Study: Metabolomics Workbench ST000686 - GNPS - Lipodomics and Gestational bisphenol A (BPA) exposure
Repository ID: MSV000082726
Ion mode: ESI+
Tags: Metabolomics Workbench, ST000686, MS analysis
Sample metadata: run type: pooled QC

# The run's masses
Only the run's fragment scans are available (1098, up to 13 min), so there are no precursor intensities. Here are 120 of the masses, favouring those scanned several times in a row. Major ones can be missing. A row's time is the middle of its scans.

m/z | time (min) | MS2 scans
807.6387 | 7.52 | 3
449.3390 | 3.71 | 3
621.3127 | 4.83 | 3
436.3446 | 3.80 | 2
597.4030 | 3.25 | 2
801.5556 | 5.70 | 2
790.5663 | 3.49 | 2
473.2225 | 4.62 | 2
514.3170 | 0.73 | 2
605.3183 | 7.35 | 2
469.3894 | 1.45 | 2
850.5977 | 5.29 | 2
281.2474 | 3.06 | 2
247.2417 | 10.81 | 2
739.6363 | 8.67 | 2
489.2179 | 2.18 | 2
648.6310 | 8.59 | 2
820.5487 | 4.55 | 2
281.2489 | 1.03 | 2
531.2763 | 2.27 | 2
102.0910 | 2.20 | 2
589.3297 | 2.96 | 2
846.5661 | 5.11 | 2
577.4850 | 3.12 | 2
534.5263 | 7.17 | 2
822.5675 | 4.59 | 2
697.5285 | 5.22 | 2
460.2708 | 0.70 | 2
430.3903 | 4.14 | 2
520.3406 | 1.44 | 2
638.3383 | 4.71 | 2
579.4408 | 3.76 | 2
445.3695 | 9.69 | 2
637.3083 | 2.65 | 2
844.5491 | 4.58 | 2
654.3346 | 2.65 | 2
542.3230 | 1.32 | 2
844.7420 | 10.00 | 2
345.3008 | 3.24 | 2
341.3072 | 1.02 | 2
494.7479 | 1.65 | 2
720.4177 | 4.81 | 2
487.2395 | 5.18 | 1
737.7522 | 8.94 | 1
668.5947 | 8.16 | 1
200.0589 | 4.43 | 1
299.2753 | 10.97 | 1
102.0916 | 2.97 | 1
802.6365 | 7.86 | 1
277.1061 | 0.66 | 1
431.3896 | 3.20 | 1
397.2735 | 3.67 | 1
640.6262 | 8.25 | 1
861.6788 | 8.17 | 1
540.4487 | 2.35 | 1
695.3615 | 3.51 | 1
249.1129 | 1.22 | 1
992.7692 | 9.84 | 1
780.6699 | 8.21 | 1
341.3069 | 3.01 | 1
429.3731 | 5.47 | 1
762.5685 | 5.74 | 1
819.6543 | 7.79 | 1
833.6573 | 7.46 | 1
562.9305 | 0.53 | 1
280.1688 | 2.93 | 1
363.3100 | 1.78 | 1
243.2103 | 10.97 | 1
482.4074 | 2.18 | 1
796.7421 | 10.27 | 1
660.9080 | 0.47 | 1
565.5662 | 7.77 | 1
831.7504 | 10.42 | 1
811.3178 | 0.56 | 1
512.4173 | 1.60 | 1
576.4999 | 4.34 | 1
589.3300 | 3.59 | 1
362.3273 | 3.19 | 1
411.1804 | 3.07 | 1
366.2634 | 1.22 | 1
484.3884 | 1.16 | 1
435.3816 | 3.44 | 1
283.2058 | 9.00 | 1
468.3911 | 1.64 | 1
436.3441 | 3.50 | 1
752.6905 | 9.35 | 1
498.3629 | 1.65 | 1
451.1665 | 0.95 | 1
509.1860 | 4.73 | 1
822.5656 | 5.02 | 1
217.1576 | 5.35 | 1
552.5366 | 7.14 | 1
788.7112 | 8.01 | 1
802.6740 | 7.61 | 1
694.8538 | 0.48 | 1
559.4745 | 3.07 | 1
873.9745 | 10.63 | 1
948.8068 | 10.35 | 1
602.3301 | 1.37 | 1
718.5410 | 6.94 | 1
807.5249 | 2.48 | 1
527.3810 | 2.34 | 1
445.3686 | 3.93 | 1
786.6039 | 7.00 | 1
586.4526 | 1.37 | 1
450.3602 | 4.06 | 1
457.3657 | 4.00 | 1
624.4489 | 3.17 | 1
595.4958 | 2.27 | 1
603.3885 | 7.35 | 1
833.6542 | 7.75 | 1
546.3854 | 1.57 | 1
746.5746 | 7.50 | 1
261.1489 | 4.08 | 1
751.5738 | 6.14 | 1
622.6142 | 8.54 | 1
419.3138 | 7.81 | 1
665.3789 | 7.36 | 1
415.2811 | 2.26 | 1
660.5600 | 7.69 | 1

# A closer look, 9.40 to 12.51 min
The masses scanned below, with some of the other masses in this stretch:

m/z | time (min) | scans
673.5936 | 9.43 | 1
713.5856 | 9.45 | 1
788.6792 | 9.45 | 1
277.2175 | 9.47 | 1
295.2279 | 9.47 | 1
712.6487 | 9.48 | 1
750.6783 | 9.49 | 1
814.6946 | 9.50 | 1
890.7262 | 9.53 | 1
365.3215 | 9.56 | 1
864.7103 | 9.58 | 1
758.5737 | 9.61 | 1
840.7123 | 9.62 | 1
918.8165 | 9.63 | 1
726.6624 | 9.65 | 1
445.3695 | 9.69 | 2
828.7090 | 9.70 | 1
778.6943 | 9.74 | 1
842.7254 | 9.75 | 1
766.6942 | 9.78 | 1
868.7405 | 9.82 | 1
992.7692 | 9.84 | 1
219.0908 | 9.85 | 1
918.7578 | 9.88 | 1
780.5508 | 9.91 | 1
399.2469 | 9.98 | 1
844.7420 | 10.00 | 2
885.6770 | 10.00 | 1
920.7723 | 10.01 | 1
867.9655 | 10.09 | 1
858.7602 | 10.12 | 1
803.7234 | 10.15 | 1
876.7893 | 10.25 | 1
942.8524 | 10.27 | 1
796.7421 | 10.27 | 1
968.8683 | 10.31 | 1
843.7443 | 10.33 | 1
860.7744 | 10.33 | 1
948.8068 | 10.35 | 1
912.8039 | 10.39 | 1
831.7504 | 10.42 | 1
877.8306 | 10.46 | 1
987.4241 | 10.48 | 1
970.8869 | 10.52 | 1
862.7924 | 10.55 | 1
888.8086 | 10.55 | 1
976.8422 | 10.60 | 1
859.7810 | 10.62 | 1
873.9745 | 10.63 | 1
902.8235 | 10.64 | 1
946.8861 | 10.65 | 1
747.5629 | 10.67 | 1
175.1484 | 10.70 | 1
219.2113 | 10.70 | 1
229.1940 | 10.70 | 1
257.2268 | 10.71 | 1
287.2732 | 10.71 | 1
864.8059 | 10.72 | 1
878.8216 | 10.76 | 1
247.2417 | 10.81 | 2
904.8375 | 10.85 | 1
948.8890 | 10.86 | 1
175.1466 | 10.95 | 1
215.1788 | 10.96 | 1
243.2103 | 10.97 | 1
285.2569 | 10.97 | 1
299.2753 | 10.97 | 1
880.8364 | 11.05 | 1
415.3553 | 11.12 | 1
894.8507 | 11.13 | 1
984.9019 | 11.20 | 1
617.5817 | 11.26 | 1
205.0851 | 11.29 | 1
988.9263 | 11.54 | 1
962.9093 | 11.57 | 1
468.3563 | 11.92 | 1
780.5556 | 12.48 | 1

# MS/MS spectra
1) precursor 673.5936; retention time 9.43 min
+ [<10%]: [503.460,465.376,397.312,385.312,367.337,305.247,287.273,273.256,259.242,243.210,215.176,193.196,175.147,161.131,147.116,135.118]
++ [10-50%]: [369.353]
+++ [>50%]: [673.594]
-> Tentative formulas, best first: C47H77O2+, score 0.66. The first would be C47H76O2 as [M+H]+. Under C47H77O2+: peaks explained: 369.353 C27H45+, 367.337 C27H43+, 305.247 C20H33O2+, 175.147 C13H19+. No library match.

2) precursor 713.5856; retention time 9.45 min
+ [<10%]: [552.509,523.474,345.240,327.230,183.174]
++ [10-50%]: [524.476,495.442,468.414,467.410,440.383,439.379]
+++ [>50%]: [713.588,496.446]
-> Tentative formulas, best first: C42H82O6P+, score 0.41. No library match.

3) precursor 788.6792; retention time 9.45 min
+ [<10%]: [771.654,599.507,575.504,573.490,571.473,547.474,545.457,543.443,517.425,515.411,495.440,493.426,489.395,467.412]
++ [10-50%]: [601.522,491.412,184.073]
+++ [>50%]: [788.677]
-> Precursor ion composition C49H90NO6+; no structure assigned.
Peak assignments:
  m/z 788.677 C49H90NO6+ precursor
  m/z 771.654 C49H87O6+ (NH3 lost)
  m/z 601.522 C39H69O4+
  m/z 599.507 C39H67O4+
  m/z 575.504 C37H67O4+
  m/z 573.490 C37H65O4+
  m/z 571.473 C37H63O4+
  m/z 547.474 C35H63O4+
  m/z 545.457 C35H61O4+
  m/z 543.443 C35H59O4+
  m/z 517.425 C33H57O4+
  m/z 515.411 C33H55O4+
  m/z 495.440 C31H59O4+
  m/z 493.426 C31H57O4+
  m/z 491.412 C31H55O4+
  m/z 489.395 C31H53O4+

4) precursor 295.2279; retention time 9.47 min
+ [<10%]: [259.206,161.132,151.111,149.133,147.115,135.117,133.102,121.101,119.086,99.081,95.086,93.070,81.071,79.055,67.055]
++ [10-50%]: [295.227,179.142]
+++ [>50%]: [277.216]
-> Ion C18H31O3+, likely [M+H]+ of C18H30O3; structure open.
Peak assignments:
  m/z 295.227 C18H31O3+ precursor
  m/z 277.216 C18H29O2+ (H2O lost)
  m/z 259.206 C18H27O+ (2 H2O lost)
  m/z 179.142 C12H19O+
  m/z 161.132 C12H17+
  m/z 151.111 C10H15O+
  m/z 147.115 C11H15+
  m/z 135.117 C10H15+
  m/z 121.101 C9H13+
  m/z 93.070 C7H9+
  m/z 81.071 C6H9+
  m/z 79.055 C6H7+

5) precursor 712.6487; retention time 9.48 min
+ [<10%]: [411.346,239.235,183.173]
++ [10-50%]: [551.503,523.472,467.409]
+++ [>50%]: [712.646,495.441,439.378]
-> triacylglycerol; TG 40:0; C43H82O6; [M+NH4]+. Only the total of carbons and double bonds is known.
Peak assignments:
  m/z 712.646 C43H86NO6+ precursor
  m/z 551.503 C35H67O4+
  m/z 523.472 C33H63O4+
  m/z 495.441 C31H59O4+
  m/z 467.409 C29H55O4+
  m/z 439.378 C27H51O4+
  m/z 411.346 C25H47O4+

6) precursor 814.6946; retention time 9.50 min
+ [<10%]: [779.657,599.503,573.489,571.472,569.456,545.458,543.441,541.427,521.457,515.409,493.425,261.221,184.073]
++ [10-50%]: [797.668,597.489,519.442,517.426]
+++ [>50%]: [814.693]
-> [M+NH4]+ of TG 48:5, C51H88O6 (rule-based lipid annotation). Only the total of carbons and double bonds is known.
Peak assignments:
  m/z 814.693 C51H92NO6+ precursor
  m/z 797.668 C51H89O6+ (NH3 lost)
  m/z 779.657 C51H87O5+ (H2O + NH3 lost)
  m/z 599.503 C39H67O4+
  m/z 597.489 C39H65O4+
  m/z 573.489 C37H65O4+
  m/z 571.472 C37H63O4+
  m/z 569.456 C37H61O4+
  m/z 545.458 C35H61O4+
  m/z 543.441 C35H59O4+
  m/z 541.427 C35H57O4+
  m/z 521.457 C33H61O4+
  m/z 519.442 C33H59O4+
  m/z 517.426 C33H57O4+
  m/z 515.409 C33H55O4+
  m/z 493.425 C31H57O4+
  m/z 261.221 C18H29O+

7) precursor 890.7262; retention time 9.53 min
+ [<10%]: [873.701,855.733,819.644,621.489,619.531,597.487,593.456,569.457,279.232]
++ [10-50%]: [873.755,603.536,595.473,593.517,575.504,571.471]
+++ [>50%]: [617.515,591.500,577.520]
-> Best ion formula, uncertain: C57H96NO6+.
Peak assignments:
  m/z 873.701 C57H93O6+ (NH3 lost)
  m/z 819.644 C53H87O6+ (C4H9N lost)
  m/z 617.515 C39H69O5+
  m/z 603.536 C39H71O4+
  m/z 597.487 C39H65O4+
  m/z 595.473 C39H63O4+
  m/z 593.517 C37H69O5+
  m/z 593.456 C39H61O4+
  m/z 591.500 C37H67O5+
  m/z 577.520 C37H69O4+
  m/z 575.504 C37H67O4+
  m/z 571.471 C37H63O4+
  m/z 569.457 C37H61O4+

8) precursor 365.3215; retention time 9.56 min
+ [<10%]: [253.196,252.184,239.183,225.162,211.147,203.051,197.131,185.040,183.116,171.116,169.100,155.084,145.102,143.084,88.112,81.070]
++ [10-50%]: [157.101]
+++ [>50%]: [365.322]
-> Composition C27H41+; not identified further.
Peak assignments:
  m/z 365.322 C27H41+ precursor
  m/z 253.196 C19H25+
  m/z 225.162 C17H21+
  m/z 211.147 C16H19+
  m/z 197.131 C15H17+
  m/z 183.116 C14H15+
  m/z 171.116 C13H15+
  m/z 169.100 C13H13+
  m/z 157.101 C12H13+
  m/z 145.102 C11H13+
  m/z 143.084 C11H11+
  m/z 81.070 C6H9+

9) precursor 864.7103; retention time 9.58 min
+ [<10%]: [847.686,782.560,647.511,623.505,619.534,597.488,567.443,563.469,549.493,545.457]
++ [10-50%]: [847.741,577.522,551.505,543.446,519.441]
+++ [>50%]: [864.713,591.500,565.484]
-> Composition C55H94NO6+; not identified further. Class: Glycerolipids.
Peak assignments:
  m/z 864.713 C55H94NO6+ precursor
  m/z 847.686 C55H91O6+ (NH3 lost)
  m/z 623.505 C41H67O4+
  m/z 619.534 C39H71O5+
  m/z 597.488 C39H65O4+
  m/z 591.500 C37H67O5+
  m/z 567.443 C37H59O4+
  m/z 565.484 C35H65O5+
  m/z 551.505 C35H67O4+
  m/z 545.457 C35H61O4+
  m/z 519.441 C33H59O4+

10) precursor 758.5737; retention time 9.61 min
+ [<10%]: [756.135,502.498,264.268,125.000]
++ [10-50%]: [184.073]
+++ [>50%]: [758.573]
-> [M+H]+ of PC 34:2, C42H80NO8P (rule-based lipid annotation).
Peak assignments:
  m/z 758.573 C42H81NO8P+ precursor
  m/z 184.073 C5H15NO4P+

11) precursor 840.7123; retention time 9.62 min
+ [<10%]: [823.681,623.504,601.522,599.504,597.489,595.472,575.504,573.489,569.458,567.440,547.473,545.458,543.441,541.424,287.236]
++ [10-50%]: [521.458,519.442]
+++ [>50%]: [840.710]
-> Level 3: TG 50:6 | C53H90O6 | [M+NH4]+. Only the total of carbons and double bonds is known.
Peak assignments:
  m/z 840.710 C53H94NO6+ precursor
  m/z 823.681 C53H91O6+ (NH3 lost)
  m/z 623.504 C41H67O4+
  m/z 601.522 C39H69O4+
  m/z 599.504 C39H67O4+
  m/z 597.489 C39H65O4+
  m/z 595.472 C39H63O4+
  m/z 575.504 C37H67O4+
  m/z 573.489 C37H65O4+
  m/z 569.458 C37H61O4+
  m/z 567.440 C37H59O4+
  m/z 547.473 C35H63O4+
  m/z 545.458 C35H61O4+
  m/z 543.441 C35H59O4+
  m/z 541.424 C35H57O4+
  m/z 521.458 C33H61O4+
  m/z 519.442 C33H59O4+
  m/z 287.236 C20H31O+

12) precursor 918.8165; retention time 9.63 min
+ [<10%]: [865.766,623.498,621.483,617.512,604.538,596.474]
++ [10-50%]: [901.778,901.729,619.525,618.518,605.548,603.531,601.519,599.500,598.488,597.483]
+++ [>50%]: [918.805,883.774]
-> Best ion formula, uncertain: C57H108NO7+.
Peak assignments:
  m/z 918.805 C57H108NO7+ precursor
  m/z 901.778 C57H105O7+ (NH3 lost)
  m/z 883.774 C57H103O6+ (H2O + NH3 lost)
  m/z 865.766 C57H101O5+ (2 H2O + NH3 lost)
  m/z 619.525 C39H71O5+
  m/z 617.512 C39H69O5+
  m/z 605.548 C39H73O4+
  m/z 603.531 C39H71O4+
  m/z 601.519 C39H69O4+

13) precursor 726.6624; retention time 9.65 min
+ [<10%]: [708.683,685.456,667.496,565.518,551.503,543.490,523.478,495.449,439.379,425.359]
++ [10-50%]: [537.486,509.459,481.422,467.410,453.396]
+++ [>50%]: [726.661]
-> Level 3: TG 41:0 | C44H84O6 | [M+NH4]+.
Peak assignments:
  m/z 726.661 C44H88NO6+ precursor
  m/z 565.518 C36H69O4+
  m/z 551.503 C35H67O4+
  m/z 537.486 C34H65O4+
  m/z 509.459 C32H61O4+
  m/z 481.422 C30H57O4+
  m/z 467.410 C29H55O4+
  m/z 453.396 C28H53O4+
  m/z 439.379 C27H51O4+
  m/z 425.359 C26H49O4+

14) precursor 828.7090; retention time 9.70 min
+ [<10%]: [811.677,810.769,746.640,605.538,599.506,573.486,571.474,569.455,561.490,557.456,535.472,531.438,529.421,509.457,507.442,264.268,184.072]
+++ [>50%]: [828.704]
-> Best ion formula, uncertain: C52H94NO6+.
Peak assignments:
  m/z 828.704 C52H94NO6+ precursor
  m/z 811.677 C52H91O6+ (NH3 lost)
  m/z 746.640 C50H84NO3+
  m/z 599.506 C39H67O4+
  m/z 573.486 C37H65O4+
  m/z 571.474 C37H63O4+
  m/z 569.455 C37H61O4+
  m/z 561.490 C36H65O4+
  m/z 557.456 C36H61O4+
  m/z 535.472 C34H63O4+
  m/z 531.438 C34H59O4+
  m/z 529.421 C34H57O4+
  m/z 509.457 C32H61O4+
  m/z 507.442 C32H59O4+
  m/z 264.268 C18H34N+

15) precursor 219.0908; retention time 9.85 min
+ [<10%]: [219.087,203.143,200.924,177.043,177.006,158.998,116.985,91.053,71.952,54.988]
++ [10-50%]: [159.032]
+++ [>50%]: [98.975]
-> Likely metal adduct ion.

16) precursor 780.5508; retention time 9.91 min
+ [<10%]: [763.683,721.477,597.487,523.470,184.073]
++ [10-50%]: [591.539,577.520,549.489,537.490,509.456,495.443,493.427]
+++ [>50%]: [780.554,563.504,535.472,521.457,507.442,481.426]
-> Best ion formula, uncertain: C44H79NO8P+.
Peak assignments:
  m/z 780.554 C44H79NO8P+ precursor
  m/z 721.477 C41H70O8P+ (C3H9N lost)
  m/z 577.520 C37H69O4+
  m/z 563.504 C36H67O4+
  m/z 549.489 C35H65O4+
  m/z 535.472 C34H63O4+
  m/z 523.470 C33H63O4+
  m/z 521.457 C33H61O4+
  m/z 509.456 C32H61O4+
  m/z 507.442 C32H59O4+
  m/z 495.443 C31H59O4+
  m/z 481.426 C30H57O4+
  m/z 184.073 C5H15NO4P+

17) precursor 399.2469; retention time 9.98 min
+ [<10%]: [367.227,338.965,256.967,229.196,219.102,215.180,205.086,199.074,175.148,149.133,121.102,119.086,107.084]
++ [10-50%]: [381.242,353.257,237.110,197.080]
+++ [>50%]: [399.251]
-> Fragments with one fitting formula: 149.133 C11H17+, 121.102 C9H13+, 119.086 C9H11+. No formula scored well. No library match.

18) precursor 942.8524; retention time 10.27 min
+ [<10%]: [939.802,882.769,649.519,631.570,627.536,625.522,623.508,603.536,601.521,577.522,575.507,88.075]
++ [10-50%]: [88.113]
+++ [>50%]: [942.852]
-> Best ion formula, uncertain: C60H112NO6+. This scan alone may not settle the call.
Peak assignments:
  m/z 942.852 C60H112NO6+ precursor
  m/z 631.570 C41H75O4+
  m/z 601.521 C39H69O4+
  m/z 577.522 C37H69O4+
  m/z 575.507 C37H67O4+

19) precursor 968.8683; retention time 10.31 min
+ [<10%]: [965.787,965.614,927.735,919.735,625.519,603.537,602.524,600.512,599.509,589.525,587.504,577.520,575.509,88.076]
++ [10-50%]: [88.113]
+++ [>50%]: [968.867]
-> Best ion formula, uncertain: C62H114NO6+. This scan alone may not settle the call.
Peak assignments:
  m/z 968.867 C62H114NO6+ precursor
  m/z 587.504 C38H67O4+
  m/z 577.520 C37H69O4+

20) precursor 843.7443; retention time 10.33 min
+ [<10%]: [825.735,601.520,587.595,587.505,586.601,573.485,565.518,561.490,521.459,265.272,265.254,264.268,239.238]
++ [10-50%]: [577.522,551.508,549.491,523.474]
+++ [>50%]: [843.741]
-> Best ion formula, uncertain: C54H99O6+.
Peak assignments:
  m/z 843.741 C54H99O6+ precursor
  m/z 825.735 C54H97O5+ (H2O lost)
  m/z 601.520 C39H69O4+
  m/z 587.505 C38H67O4+
  m/z 577.522 C37H69O4+
  m/z 573.485 C37H65O4+
  m/z 565.518 C36H69O4+
  m/z 561.490 C36H65O4+
  m/z 549.491 C35H65O4+
  m/z 523.474 C33H63O4+
  m/z 521.459 C33H61O4+
  m/z 265.254 C18H33O+
  m/z 239.238 C16H31O+

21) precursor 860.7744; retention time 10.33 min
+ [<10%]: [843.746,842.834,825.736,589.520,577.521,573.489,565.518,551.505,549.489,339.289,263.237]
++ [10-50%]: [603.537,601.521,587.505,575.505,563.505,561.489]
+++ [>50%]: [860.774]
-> Lipid: TG 51:3 (C54H98O6, [M+NH4]+).
Peak assignments:
  m/z 860.774 C54H102NO6+ precursor
  m/z 843.746 C54H99O6+ (NH3 lost)
  m/z 603.537 C39H71O4+
  m/z 601.521 C39H69O4+
  m/z 589.520 C38H69O4+
  m/z 587.505 C38H67O4+
  m/z 577.521 C37H69O4+
  m/z 575.505 C37H67O4+
  m/z 573.489 C37H65O4+
  m/z 565.518 C36H69O4+
  m/z 563.505 C36H67O4+
  m/z 561.489 C36H65O4+
  m/z 551.505 C35H67O4+
  m/z 549.489 C35H65O4+
  m/z 339.289 C21H39O3+
  m/z 263.237 C18H31O+

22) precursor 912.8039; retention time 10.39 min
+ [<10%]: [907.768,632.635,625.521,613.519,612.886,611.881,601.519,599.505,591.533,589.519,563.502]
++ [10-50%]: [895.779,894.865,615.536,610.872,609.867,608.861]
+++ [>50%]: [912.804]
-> Best ion formula, uncertain: C58H106NO6+.
Peak assignments:
  m/z 912.804 C58H106NO6+ precursor
  m/z 895.779 C58H103O6+ (NH3 lost)
  m/z 632.635 C42H82NO2+
  m/z 625.521 C41H69O4+
  m/z 615.536 C40H71O4+
  m/z 613.519 C40H69O4+
  m/z 601.519 C39H69O4+
  m/z 599.505 C39H67O4+
  m/z 591.533 C38H71O4+
  m/z 589.519 C38H69O4+
  m/z 563.502 C36H67O4+

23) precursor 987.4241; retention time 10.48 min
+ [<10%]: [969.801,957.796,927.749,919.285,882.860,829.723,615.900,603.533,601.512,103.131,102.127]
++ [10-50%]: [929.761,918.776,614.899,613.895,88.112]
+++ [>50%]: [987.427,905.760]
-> Fragments with one fitting formula: 102.127 C6H16N+, 88.112 C5H14N+. No formula scored well. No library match.

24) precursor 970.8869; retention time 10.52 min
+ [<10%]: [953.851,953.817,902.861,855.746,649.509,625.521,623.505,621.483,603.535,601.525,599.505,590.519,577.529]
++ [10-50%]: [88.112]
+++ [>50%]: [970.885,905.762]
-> Best ion formula, uncertain: C62H116NO6+.

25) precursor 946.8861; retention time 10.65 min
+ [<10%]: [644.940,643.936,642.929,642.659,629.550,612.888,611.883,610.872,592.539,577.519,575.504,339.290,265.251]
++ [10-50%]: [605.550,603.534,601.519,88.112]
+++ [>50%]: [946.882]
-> Best ion formula, uncertain: C60H116NO6+.
Peak assignments:
  m/z 946.882 C60H116NO6+ precursor
  m/z 642.659 C44H84NO+
  m/z 605.550 C39H73O4+
  m/z 603.534 C39H71O4+
  m/z 577.519 C37H69O4+
  m/z 575.504 C37H67O4+
  m/z 339.290 C21H39O3+
  m/z 265.251 C18H33O+

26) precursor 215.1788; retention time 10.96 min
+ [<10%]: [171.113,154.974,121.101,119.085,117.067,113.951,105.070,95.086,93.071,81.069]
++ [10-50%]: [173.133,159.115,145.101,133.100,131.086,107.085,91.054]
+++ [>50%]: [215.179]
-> Best ion formula, uncertain: C16H23+.
Peak assignments:
  m/z 215.179 C16H23+ precursor
  m/z 173.133 C13H17+ (C3H6 lost)
  m/z 159.115 C12H15+ (C4H8 lost)
  m/z 145.101 C11H13+ (C5H10 lost)
  m/z 133.100 C10H13+ (C6H10 lost)
  m/z 131.086 C10H11+ (C6H12 lost)
  m/z 121.101 C9H13+ (C7H10 lost)
  m/z 119.085 C9H11+ (C7H12 lost)
  m/z 107.085 C8H11+
  m/z 105.070 C8H9+
  m/z 95.086 C7H11+
  m/z 93.071 C7H9+
  m/z 91.054 C7H7+
  m/z 81.069 C6H9+

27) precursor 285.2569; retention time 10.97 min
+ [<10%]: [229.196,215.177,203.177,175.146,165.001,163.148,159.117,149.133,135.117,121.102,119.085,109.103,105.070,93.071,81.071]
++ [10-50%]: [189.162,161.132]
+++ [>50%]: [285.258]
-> Tentatively pregnanediol, CC(O)C1CCC2C3CCC4CC(O)CCC4(C)C3CCC12C (C21H36O2, [M+H-2H2O]+).
Structure candidates for C21H36O2 [M+H-2H2O]+, most likely first:
  pregnanediol, CC(O)C1CCC2C3CCC4CC(O)CCC4(C)C3CCC12C: 0.51
  not listed: 0.49
Peak assignments:
  m/z 285.258 C21H33+ precursor
  m/z 229.196 C17H25+ (C4H8 lost)
  m/z 203.177 C15H23+ (C6H10 lost)
  m/z 189.162 C14H21+ (C7H12 lost)
  m/z 175.146 C13H19+
  m/z 163.148 C12H19+
  m/z 161.132 C12H17+
  m/z 159.117 C12H15+
  m/z 149.133 C11H17+
  m/z 135.117 C10H15+
  m/z 121.102 C9H13+
  m/z 119.085 C9H11+
  m/z 105.070 C8H9+
  m/z 93.071 C7H9+
  m/z 81.071 C6H9+

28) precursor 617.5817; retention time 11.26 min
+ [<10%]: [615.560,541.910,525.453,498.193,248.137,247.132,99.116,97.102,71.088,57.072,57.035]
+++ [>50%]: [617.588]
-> Fragments with one fitting formula: 99.116 C7H15+, 97.102 C7H13+. No formula scored well. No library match.

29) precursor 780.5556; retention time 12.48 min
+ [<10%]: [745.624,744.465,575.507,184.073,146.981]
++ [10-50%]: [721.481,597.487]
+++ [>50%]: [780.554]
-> Best ion formula, uncertain: C42H80NNaO8P+. This spectrum alone may not be enough to confirm it.
Peak assignments:
  m/z 780.554 C42H80NNaO8P+ precursor
  m/z 721.481 C39H71NaO8P+ (C3H9N lost)
  m/z 146.981 C2H5NaO4P+

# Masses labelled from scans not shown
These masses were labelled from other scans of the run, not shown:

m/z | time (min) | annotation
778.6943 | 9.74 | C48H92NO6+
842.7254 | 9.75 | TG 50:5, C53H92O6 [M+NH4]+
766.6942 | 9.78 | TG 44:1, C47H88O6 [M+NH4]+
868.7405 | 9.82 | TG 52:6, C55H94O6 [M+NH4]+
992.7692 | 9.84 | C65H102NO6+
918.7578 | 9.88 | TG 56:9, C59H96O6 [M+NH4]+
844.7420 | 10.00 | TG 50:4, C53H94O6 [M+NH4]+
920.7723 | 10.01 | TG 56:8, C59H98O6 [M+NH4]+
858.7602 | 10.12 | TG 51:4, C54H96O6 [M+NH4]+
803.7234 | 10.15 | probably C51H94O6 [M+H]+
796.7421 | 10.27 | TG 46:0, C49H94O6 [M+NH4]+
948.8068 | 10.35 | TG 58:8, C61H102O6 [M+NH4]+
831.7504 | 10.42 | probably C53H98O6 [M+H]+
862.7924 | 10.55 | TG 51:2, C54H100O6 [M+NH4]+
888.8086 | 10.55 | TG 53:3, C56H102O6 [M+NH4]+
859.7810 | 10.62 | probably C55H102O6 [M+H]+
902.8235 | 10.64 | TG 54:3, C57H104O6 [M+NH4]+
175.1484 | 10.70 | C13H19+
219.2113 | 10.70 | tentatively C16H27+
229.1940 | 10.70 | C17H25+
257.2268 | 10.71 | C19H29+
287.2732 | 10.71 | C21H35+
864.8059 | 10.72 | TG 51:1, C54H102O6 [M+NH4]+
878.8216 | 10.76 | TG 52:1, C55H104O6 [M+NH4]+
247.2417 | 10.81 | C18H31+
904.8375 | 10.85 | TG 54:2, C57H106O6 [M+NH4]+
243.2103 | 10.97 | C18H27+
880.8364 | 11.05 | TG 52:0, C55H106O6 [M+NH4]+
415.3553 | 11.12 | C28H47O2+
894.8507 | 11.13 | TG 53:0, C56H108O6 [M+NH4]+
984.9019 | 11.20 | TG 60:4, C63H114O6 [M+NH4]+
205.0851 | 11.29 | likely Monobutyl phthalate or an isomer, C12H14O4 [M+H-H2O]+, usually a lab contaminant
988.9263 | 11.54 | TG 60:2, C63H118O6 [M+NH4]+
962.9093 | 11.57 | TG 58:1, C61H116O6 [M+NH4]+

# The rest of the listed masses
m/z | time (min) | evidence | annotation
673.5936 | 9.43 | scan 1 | unknown
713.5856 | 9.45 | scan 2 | unknown
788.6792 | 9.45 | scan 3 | C49H90NO6+
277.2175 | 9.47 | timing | probably [M+H-H2O]+ of the molecule that gives 295.2279 (C18H30O3)
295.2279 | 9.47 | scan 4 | probably C18H30O3 [M+H]+
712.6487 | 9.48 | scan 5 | TG 40:0, C43H82O6 [M+NH4]+
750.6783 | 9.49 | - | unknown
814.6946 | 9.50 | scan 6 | TG 48:5, C51H88O6 [M+NH4]+
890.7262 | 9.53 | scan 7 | tentatively C57H96NO6+
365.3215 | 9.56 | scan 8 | C27H41+
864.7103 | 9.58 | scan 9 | C55H94NO6+
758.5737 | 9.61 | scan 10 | PC 34:2, C42H80NO8P [M+H]+
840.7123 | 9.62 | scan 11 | TG 50:6, C53H90O6 [M+NH4]+
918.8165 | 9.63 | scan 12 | tentatively C57H108NO7+
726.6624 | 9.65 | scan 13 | TG 41:0, C44H84O6 [M+NH4]+
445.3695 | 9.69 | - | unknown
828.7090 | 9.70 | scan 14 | tentatively C52H94NO6+
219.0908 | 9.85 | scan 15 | probably a metal adduct ion
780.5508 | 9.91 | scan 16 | tentatively C44H79NO8P+
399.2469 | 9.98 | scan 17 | unknown
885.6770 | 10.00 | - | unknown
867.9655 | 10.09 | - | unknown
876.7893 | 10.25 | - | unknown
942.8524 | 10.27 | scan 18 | tentatively C60H112NO6+
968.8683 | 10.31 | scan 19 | tentatively C62H114NO6+
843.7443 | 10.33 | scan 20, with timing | probably [M+H]+ of the molecule that gives 860.7744 (TG 51:3)
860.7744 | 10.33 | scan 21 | TG 51:3, C54H98O6 [M+NH4]+
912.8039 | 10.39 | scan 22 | tentatively C58H106NO6+
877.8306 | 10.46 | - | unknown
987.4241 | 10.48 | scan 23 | unknown
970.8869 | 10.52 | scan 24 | tentatively C62H116NO6+
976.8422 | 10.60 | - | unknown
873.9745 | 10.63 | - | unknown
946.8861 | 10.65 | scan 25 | tentatively C60H116NO6+
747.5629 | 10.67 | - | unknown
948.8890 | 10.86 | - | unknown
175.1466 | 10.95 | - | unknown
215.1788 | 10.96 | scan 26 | tentatively C16H23+
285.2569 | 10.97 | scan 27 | tentatively pregnanediol, C21H36O2 [M+H-2H2O]+
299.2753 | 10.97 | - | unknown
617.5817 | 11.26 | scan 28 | unknown
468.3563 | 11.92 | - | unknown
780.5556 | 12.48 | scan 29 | tentatively C42H80NNaO8P+

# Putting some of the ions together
- At 9.47 min, 2 masses probably come from one molecule, C18H30O3: 295.2279 [M+H]+ and 277.2175 [M+H-H2O]+.
- At 10.33 min, 2 masses probably come from one molecule, TG 51:3 (C54H98O6): 860.7744 [M+NH4]+ and 843.7443 [M+H]+.